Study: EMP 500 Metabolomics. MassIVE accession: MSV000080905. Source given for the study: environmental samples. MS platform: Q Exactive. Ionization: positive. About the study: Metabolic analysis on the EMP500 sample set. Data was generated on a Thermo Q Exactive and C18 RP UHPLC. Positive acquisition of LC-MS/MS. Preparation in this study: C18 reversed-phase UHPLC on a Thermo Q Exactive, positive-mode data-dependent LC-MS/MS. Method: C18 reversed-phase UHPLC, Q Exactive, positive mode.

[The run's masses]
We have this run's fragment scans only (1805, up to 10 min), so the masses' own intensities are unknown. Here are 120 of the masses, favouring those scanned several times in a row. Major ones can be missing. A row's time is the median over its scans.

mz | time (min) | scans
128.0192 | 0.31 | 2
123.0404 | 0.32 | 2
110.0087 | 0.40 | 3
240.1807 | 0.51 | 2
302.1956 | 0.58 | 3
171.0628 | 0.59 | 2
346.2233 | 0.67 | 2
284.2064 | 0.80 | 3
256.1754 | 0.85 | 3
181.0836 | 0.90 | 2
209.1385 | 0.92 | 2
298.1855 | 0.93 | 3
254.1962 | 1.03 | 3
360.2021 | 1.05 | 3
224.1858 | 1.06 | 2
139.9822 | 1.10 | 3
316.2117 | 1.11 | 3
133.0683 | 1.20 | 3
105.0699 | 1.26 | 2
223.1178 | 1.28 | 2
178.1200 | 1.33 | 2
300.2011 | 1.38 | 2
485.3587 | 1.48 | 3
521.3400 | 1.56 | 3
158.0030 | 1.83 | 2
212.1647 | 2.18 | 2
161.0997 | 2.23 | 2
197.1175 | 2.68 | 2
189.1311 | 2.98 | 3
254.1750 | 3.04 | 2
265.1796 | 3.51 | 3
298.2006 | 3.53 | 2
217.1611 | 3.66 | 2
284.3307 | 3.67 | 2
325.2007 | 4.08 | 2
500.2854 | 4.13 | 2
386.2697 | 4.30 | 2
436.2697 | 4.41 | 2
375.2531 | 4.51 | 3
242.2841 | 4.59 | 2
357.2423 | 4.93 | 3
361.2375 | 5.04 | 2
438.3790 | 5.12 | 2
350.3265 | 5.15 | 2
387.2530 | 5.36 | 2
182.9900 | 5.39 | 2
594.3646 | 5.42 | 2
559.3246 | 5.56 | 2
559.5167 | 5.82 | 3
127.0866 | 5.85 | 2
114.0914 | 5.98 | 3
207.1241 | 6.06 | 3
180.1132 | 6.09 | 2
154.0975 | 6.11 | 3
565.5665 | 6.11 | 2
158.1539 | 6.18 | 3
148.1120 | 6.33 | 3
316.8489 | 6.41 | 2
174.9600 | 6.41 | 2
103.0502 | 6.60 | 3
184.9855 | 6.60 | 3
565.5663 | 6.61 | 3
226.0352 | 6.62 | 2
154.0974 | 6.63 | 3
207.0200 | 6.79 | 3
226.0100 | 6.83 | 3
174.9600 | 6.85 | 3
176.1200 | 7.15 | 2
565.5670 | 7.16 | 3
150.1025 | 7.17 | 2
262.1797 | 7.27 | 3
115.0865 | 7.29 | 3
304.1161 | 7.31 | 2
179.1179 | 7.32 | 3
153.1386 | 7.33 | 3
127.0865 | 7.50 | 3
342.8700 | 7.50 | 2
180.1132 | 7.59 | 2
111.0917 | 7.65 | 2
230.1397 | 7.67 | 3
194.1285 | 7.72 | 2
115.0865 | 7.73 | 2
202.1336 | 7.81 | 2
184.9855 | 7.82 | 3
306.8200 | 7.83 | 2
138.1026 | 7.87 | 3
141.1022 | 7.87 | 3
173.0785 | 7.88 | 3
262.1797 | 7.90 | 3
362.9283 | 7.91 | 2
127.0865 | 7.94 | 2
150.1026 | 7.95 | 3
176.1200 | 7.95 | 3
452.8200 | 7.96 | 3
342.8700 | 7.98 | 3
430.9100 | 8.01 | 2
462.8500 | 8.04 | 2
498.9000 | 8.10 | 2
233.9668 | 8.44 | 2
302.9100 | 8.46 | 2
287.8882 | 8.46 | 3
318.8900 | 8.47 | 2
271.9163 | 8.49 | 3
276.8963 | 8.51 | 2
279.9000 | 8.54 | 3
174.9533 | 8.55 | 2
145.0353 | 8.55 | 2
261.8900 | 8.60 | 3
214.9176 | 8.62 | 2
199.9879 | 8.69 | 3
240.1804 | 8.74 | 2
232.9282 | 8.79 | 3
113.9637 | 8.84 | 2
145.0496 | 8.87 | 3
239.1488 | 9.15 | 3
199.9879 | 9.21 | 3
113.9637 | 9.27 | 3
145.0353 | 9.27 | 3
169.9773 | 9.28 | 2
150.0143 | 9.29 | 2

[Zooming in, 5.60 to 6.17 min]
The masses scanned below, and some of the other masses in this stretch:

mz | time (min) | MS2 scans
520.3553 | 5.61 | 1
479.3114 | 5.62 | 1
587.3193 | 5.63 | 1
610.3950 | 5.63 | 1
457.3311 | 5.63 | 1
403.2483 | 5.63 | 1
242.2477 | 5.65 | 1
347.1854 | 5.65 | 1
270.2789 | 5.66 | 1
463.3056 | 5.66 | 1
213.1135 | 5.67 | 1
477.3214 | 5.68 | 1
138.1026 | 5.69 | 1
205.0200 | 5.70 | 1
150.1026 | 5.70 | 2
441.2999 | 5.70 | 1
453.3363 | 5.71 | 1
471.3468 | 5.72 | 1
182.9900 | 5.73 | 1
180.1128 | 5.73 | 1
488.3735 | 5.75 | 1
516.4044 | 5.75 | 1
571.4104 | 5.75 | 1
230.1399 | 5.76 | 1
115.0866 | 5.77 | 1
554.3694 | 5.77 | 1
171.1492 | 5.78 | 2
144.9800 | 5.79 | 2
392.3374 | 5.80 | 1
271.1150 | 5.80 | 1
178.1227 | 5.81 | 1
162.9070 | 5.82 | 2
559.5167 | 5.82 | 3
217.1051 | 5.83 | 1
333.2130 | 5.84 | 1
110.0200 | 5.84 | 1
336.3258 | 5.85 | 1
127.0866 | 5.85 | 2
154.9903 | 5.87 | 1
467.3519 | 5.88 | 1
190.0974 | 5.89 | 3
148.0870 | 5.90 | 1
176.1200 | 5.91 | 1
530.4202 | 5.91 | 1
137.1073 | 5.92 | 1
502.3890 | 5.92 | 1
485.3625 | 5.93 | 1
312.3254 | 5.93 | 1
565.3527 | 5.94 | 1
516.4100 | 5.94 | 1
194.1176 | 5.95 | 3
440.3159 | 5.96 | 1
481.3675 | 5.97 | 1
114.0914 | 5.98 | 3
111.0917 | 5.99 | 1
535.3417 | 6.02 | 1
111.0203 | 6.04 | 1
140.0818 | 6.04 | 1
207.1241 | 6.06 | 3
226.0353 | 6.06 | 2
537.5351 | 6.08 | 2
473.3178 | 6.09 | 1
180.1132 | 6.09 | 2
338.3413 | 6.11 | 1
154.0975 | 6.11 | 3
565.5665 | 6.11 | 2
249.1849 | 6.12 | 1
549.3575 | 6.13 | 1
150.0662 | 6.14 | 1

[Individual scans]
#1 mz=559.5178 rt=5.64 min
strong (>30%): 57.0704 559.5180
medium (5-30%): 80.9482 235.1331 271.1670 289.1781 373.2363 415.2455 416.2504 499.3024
Composition C34H68N2NaO2+; not identified further. Another ion of the same compound would help confirm this.

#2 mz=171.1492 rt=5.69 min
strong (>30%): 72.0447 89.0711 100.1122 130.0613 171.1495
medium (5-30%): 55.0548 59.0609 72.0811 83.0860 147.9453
Ion C9H19N2O+, likely [M+H]+ of C9H18N2O; structure open. Estimated probability 0.91.
Fragment ions:
55.0548 C4H7+
59.0609 C2H7N2+
72.0447 C3H6NO+ loss of C6H13N
72.0811 C4H10N+ loss of C5H9NO
83.0860 C6H11+ loss of C3H8N2O
89.0711 C3H9N2O+ loss of C6H10
100.1122 C6H14N+ loss of C3H5NO
171.1495 C9H19N2O+ precursor

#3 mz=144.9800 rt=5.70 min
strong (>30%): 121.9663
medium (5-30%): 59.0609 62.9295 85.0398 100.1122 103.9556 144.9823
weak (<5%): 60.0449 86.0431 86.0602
Likely inorganic or metal-containing ion. This scan alone may not settle the call. Estimated probability 0.77.

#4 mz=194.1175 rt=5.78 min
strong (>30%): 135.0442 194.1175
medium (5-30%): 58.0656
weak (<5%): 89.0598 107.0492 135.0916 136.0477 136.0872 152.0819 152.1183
Ion C11H16NO2+, likely [M]+ of C11H16NO2; structure open. Estimated probability 0.87.
Fragment ions:
58.0656 C3H8N+
107.0492 C7H7O+ loss of C4H9NO
135.0442 C8H7O2+ loss of C3H9N
194.1175 C11H16NO2+ precursor
Ranked candidates for C11H16NO2 [M]+:
57% (4-carboxyphenyl)methyl-trimethylazanium, C[N+](C)(C)Cc1ccc(C(=O)O)cc1
6% (3-carboxyphenyl)methyl-trimethylazanium, C[N+](C)(C)Cc1cccc(C(=O)O)c1
37% other

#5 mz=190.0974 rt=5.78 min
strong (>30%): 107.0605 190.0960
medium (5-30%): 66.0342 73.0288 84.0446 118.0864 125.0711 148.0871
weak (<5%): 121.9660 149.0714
Mass differences fit C2H2O to 148.0871. By mass alone: 148.0871 C8H10N3+, 107.0605 C6H7N2+, 84.0446 C4H6NO+, 66.0342 C4H4N+.

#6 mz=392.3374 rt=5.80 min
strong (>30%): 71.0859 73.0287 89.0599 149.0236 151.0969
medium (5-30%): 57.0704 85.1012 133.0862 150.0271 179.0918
Ion C21H46NO5+, likely [M+NH4]+ of C21H42O5; structure open. Estimated probability 0.78.
Fragment ions:
57.0704 C4H9+
71.0859 C5H11+
73.0287 C3H5O2+
85.1012 C6H13+
151.0969 C6H15O4+
179.0918 C7H15O5+
Ranked candidates for C21H42O5 [M+NH4]+:
19% CCCCCCCCCCCCCCOCCOCCOCCOC=O (in silico)
81% other

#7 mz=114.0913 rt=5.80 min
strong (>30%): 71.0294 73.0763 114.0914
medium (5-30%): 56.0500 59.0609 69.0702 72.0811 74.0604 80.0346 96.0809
Ion formula probably C6H12NO+. Much of the strong signal is not assigned to this ion.

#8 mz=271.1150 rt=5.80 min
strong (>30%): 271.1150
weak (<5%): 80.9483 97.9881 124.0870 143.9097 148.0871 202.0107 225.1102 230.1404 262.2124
Likely inorganic or metal-containing ion. This scan alone may not settle the call. Estimated probability 0.78.

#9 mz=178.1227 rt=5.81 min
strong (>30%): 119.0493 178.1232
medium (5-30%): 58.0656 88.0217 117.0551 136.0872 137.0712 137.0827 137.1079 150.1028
Composition C11H16NO+; not identified further.

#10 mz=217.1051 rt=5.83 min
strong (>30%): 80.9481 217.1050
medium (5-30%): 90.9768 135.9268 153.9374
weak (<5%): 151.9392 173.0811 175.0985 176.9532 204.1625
Likely inorganic or metal-containing ion. Estimated probability 0.80.

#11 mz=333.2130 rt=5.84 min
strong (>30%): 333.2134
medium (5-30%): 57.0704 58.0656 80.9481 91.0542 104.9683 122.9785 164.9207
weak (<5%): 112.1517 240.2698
By mass alone: 91.0542 C7H7+, 58.0656 C3H8N+, 57.0704 C4H9+.

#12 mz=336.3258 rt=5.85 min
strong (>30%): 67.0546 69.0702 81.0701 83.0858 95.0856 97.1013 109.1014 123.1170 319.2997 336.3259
A weak lead: FA 22:2 amide, C22H41NO, [M+H]+. Estimated probability 0.61.
Fragment ions:
67.0546 C5H7+
69.0702 C5H9+
81.0701 C6H9+
83.0858 C6H11+
95.0856 C7H11+
97.1013 C7H13+
109.1014 C8H13+
123.1170 C9H15+
319.2997 C22H39O+ loss of NH3
336.3259 C22H42NO+ precursor

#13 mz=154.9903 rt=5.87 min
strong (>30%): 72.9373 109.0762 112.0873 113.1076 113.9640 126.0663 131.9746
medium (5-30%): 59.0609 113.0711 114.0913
Reads as iron adduct ion (FeC4H7N2O+). Estimated probability 0.93.

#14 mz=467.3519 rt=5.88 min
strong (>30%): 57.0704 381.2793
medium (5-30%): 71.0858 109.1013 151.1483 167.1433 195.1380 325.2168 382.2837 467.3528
Ion formula probably C31H47O3+. Estimated probability 0.81.
Fragment ions:
57.0704 C4H9+
71.0858 C5H11+
109.1013 C8H13+
151.1483 C11H19+
167.1433 C11H19O+
195.1380 C12H19O2+
325.2168 C22H29O2+
381.2793 C26H37O2+ loss of C5H10O
467.3528 C31H47O3+ precursor

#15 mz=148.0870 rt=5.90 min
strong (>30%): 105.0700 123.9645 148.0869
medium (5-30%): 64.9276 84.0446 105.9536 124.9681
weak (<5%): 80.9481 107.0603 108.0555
Composition C8H10N3+; not identified further. This scan alone may not settle the call.

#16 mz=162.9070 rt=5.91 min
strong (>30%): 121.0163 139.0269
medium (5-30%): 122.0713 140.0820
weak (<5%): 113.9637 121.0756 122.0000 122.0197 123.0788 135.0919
Not annotated.

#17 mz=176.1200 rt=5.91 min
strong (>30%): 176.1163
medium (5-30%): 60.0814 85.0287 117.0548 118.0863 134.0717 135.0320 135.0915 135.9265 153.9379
By mass alone: 135.0915 C8H11N2+, 60.0814 C3H10N+.

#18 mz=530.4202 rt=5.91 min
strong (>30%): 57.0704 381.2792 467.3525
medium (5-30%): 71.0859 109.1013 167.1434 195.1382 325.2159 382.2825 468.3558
Ion C33H56NO4+, likely [M+NH4]+ of C33H52O4; structure open. Estimated probability 0.88.
Fragment ions:
57.0704 C4H9+
71.0859 C5H11+
109.1013 C8H13+
167.1434 C11H19O+
195.1382 C12H19O2+
467.3525 C31H47O3+

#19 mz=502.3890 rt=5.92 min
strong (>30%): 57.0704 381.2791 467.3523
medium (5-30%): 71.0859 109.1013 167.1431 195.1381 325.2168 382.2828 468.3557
Ion C31H52NO4+, likely [M+NH4]+ of C31H48O4; structure open. Estimated probability 0.87.
Fragment ions:
57.0704 C4H9+
71.0859 C5H11+
109.1013 C8H13+
167.1431 C11H19O+
195.1381 C12H19O2+
467.3523 C31H47O3+ loss of H2O + NH3

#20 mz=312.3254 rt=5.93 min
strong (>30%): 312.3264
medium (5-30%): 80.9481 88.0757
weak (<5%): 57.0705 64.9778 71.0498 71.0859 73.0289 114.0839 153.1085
Ion C20H42NO+, likely [M+H]+ of C20H41NO; structure open. This scan alone may not settle the call. Estimated probability 0.81.
Fragment ions:
57.0705 C4H9+
71.0498 C4H7O+
71.0859 C5H11+
88.0757 C4H10NO+
312.3264 C20H42NO+ precursor
Ranked candidates for C20H41NO [M+H]+:
16% N-propylheptadecanamide, CCCCCCCCCCCCCCCCC(=O)NCCC
7% N-octyldodecanamide, CCCCCCCCCCCC(=O)NCCCCCCCC
77% other

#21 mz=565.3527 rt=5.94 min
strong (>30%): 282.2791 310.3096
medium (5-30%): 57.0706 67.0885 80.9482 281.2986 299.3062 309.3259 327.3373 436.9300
Ion formula probably C33H50NaO6+. This scan alone may not settle the call. Much of the strong signal is not assigned to this ion.

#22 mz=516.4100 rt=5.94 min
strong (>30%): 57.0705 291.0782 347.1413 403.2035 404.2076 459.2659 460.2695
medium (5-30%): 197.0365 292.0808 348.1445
Ion formula probably C25H58NO9+. Another ion of the same compound would help confirm this. Much of the strong signal is not assigned to this ion.

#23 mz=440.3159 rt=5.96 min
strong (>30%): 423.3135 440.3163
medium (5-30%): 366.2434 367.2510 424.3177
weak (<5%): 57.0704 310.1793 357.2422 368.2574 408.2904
Ion C28H42NO3+, likely [M+H]+ of C28H41NO3; structure open. Estimated probability 0.71.
Fragment ions:
57.0704 C4H9+
357.2422 C23H33O3+ loss of C5H9N
366.2434 C24H32NO2+ loss of C4H10O
368.2574 C24H34NO2+ loss of C4H8O
408.2904 C27H38NO2+ loss of CH4O
423.3135 C28H41NO2+•
440.3163 C28H42NO3+ precursor

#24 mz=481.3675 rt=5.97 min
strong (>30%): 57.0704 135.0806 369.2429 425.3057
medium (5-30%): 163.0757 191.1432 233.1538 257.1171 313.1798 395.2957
Ion formula probably C32H49O3+. Estimated probability 0.69.
Fragment ions:
57.0704 C4H9+
135.0806 C9H11O+
163.0757 C10H11O2+
191.1432 C13H19O+
233.1538 C15H21O2+
257.1171 C16H17O3+
313.1798 C20H25O3+
369.2429 C24H33O3+
395.2957 C27H39O2+ loss of C5H10O
425.3057 C28H41O3+ loss of C4H8

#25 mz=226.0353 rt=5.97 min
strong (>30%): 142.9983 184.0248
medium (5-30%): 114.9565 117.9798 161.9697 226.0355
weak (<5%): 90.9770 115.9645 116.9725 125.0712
Likely inorganic or metal-containing ion. This scan alone may not settle the call. Estimated probability 0.78.

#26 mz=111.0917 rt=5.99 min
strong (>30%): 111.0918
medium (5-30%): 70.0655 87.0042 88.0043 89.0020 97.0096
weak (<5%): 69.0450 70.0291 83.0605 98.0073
Composition C6H11N2+; not identified further. This scan alone may not settle the call.

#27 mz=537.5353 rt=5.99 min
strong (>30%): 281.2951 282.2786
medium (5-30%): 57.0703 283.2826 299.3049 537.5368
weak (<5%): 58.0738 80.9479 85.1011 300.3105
[M+H]+ of C34H68N2O2; probably N-[2-(hexadecanoylamino)ethyl]hexadecanamide, CCCCCCCCCCCCCCCC(=O)NCCNC(=O)CCCCCCCCCCCCCCC or a near isomer. Estimated probability 0.71. Class: Fatty Acyls.
Fragment ions:
57.0703 C4H9+
281.2951 C18H37N2+
282.2786 C18H36NO+
299.3049 C18H39N2O+
537.5368 C34H69N2O2+ precursor

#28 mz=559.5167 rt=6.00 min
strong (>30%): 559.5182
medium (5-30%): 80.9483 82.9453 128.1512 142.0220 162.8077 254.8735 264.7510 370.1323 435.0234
Ion formula probably C36H67N2O2+. This scan alone may not settle the call.

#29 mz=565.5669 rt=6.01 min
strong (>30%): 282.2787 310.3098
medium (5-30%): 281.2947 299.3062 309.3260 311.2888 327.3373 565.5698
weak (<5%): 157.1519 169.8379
[M+H]+ of C36H72N2O2; probably N-[2-(hexadecanoylamino)ethyl]octadecanamide, CCCCCCCCCCCCCCCCCC(=O)NCCNC(=O)CCCCCCCCCCCCCCC or a near isomer. Estimated probability 0.73. Class: Fatty Acyls.
Fragment ions:
281.2947 C18H37N2+
282.2787 C18H36NO+
299.3062 C18H39N2O+
309.3260 C20H41N2+
310.3098 C20H40NO+
327.3373 C20H43N2O+
565.5698 C36H73N2O2+ precursor

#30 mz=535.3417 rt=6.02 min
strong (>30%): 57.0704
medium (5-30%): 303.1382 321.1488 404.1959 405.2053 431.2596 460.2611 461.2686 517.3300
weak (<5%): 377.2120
Formula candidates: C34H47O5+ 0.88. Under C34H47O5+: assigned product ions: 517.3300 C34H45O4+, 461.2686 C30H37O4+, 431.2596 C29H35O3+, 405.2053 C26H29O4+, 377.2120 C25H29O3+, 321.1488 C21H21O3+, 303.1382 C21H19O2+, 57.0704 C4H9+.

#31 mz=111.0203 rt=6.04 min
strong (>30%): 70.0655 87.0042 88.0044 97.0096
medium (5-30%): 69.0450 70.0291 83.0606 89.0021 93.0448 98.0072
Unknown.

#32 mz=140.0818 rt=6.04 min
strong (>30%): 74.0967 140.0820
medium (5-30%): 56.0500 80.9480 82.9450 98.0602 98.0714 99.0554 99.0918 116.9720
Composition C6H10N3O+; not identified further.

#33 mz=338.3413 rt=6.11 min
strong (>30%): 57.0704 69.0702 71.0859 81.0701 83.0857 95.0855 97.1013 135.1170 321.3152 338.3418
Ion C22H44NO+, likely [M+H]+ of C22H43NO; structure open. Estimated probability 0.95. Class: Fatty Acyls.
Fragment ions:
57.0704 C4H9+
69.0702 C5H9+
71.0859 C5H11+
81.0701 C6H9+
83.0857 C6H11+
95.0855 C7H11+
97.1013 C7H13+
135.1170 C10H15+
321.3152 C22H41O+ loss of NH3
338.3418 C22H44NO+ precursor

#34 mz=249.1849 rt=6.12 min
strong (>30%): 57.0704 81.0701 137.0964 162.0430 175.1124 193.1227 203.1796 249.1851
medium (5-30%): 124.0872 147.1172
Ion C16H25O2+, likely [M+H]+ of C16H24O2; structure open. Estimated probability 0.85.
Fragment ions:
57.0704 C4H9+
81.0701 C6H9+
137.0964 C9H13O+
147.1172 C11H15+
175.1124 C12H15O+ loss of C4H10O
193.1227 C12H17O2+ loss of C4H8
203.1796 C15H23+ loss of CH2O2
249.1851 C16H25O2+ precursor

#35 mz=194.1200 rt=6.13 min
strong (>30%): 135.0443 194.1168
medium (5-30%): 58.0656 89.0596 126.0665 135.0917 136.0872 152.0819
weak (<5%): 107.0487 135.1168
Ion C11H16NO2+, likely [M+H]+ of C11H15NO2; structure open. Estimated probability 0.88.
Fragment ions:
58.0656 C3H8N+
107.0487 C7H7O+ loss of C4H9NO
135.0443 C8H7O2+ loss of C3H9N
135.1168 C10H15+ loss of CHNO2
194.1168 C11H16NO2+ precursor

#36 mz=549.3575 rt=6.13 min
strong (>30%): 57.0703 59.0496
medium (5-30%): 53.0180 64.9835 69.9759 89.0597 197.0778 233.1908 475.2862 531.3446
Formula candidates: C35H49O5+ 0.86. Under C35H49O5+: fragments: 531.3446 C35H47O4+, 475.2862 C31H39O4+, 233.1908 C16H25O+, 59.0496 C3H7O+, 57.0703 C4H9+.

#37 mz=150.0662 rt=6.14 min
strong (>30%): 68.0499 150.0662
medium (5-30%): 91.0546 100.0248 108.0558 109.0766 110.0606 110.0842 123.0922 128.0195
Ion formula probably C7H8N3O+. This scan alone may not settle the call.

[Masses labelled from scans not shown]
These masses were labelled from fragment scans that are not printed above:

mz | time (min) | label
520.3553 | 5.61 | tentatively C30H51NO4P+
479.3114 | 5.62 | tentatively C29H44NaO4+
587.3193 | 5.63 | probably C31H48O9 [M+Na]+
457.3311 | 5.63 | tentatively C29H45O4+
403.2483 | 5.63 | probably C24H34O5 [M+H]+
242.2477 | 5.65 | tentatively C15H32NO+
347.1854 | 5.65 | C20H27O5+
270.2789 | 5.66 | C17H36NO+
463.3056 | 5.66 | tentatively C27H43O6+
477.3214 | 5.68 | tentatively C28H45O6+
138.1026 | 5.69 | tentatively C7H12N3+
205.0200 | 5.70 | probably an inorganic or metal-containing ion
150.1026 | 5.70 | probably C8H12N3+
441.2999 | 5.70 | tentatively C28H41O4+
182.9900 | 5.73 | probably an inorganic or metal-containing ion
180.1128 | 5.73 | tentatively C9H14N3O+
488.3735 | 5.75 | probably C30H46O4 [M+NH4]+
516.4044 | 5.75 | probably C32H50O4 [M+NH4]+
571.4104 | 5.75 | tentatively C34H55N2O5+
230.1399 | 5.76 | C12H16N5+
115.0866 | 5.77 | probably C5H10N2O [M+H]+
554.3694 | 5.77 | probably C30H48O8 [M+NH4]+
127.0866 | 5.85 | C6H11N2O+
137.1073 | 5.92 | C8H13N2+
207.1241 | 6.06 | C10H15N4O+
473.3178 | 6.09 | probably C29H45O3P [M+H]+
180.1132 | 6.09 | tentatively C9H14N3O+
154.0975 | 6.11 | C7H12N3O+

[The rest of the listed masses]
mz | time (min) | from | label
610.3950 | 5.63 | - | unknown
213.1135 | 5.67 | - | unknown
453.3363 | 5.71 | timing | probably [M+H-H2O]+ of the molecule that gives 488.3735 (C30H46O4)
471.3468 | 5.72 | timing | probably [M+H]+ of the molecule that gives 488.3735 (C30H46O4)
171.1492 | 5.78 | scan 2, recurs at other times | probably C9H18N2O [M+H]+ (perhaps background, or a peak's tail)
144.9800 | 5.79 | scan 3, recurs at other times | probably an inorganic or metal-containing ion (perhaps background, or a peak's tail)
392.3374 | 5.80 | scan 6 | probably C21H42O5 [M+NH4]+
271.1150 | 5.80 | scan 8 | probably an inorganic or metal-containing ion
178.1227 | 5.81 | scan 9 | probably C11H16NO+
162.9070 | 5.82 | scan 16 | unknown
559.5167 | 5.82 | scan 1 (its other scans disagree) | probably C34H68N2NaO2+
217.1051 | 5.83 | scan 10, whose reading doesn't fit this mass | unknown
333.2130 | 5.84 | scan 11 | unknown
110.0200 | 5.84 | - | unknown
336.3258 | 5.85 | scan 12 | tentatively FA 22:2 amide, C22H41NO [M+H]+, usually a lab contaminant
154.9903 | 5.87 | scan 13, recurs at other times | probably an iron adduct ion (perhaps background, or a peak's tail)
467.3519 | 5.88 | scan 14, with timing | probably [M+H-H2O]+ of the molecule that gives 502.3890 (C31H48O4)
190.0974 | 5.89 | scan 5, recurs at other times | unknown (perhaps background, or a peak's tail)
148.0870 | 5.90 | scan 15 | probably C8H10N3+
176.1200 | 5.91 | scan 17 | unknown
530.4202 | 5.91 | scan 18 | probably C33H52O4 [M+NH4]+
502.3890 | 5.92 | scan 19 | probably C31H48O4 [M+NH4]+
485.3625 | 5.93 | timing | probably [M+H]+ of the molecule that gives 502.3890 (C31H48O4)
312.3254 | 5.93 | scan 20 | probably C20H41NO [M+H]+
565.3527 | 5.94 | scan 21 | tentatively C33H50NaO6+ (the spectrum may be mixed)
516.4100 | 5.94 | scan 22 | tentatively C25H58NO9+ (the spectrum may be mixed)
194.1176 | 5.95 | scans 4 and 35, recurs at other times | probably C11H16NO2 [M]+ (perhaps background, or a peak's tail)
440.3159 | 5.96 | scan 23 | probably C28H41NO3 [M+H]+
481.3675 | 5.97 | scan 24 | tentatively C32H49O3+
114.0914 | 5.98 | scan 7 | tentatively C6H12NO+ (the spectrum may be mixed)
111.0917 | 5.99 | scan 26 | probably C6H11N2+
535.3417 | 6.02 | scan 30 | unknown
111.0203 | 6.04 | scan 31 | unknown
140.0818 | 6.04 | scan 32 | probably C6H10N3O+
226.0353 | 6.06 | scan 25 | probably an inorganic or metal-containing ion
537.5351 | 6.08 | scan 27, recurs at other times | likely N-[2-(hexadecanoylamino)ethyl]hexadecanamide or an isomer, C34H68N2O2 [M+H]+, usually a lab contaminant (perhaps background, or a peak's tail)
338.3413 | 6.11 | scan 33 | probably C22H43NO [M+H]+
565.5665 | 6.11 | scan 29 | likely N-[2-(hexadecanoylamino)ethyl]octadecanamide or an isomer, C36H72N2O2 [M+H]+, usually a lab contaminant
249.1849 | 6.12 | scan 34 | probably C16H24O2 [M+H]+
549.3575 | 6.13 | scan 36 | unknown
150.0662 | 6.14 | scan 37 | tentatively C7H8N3O+

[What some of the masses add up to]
- At 5.75 min, 3 masses probably come from one molecule, C30H46O4: 488.3735 [M+NH4]+, 471.3468 [M+H]+ and 453.3363 [M+H-H2O]+.
- At 5.92 min, 3 masses probably come from one molecule, C31H48O4: 502.3890 [M+NH4]+, 485.3625 [M+H]+ and 467.3519 [M+H-H2O]+.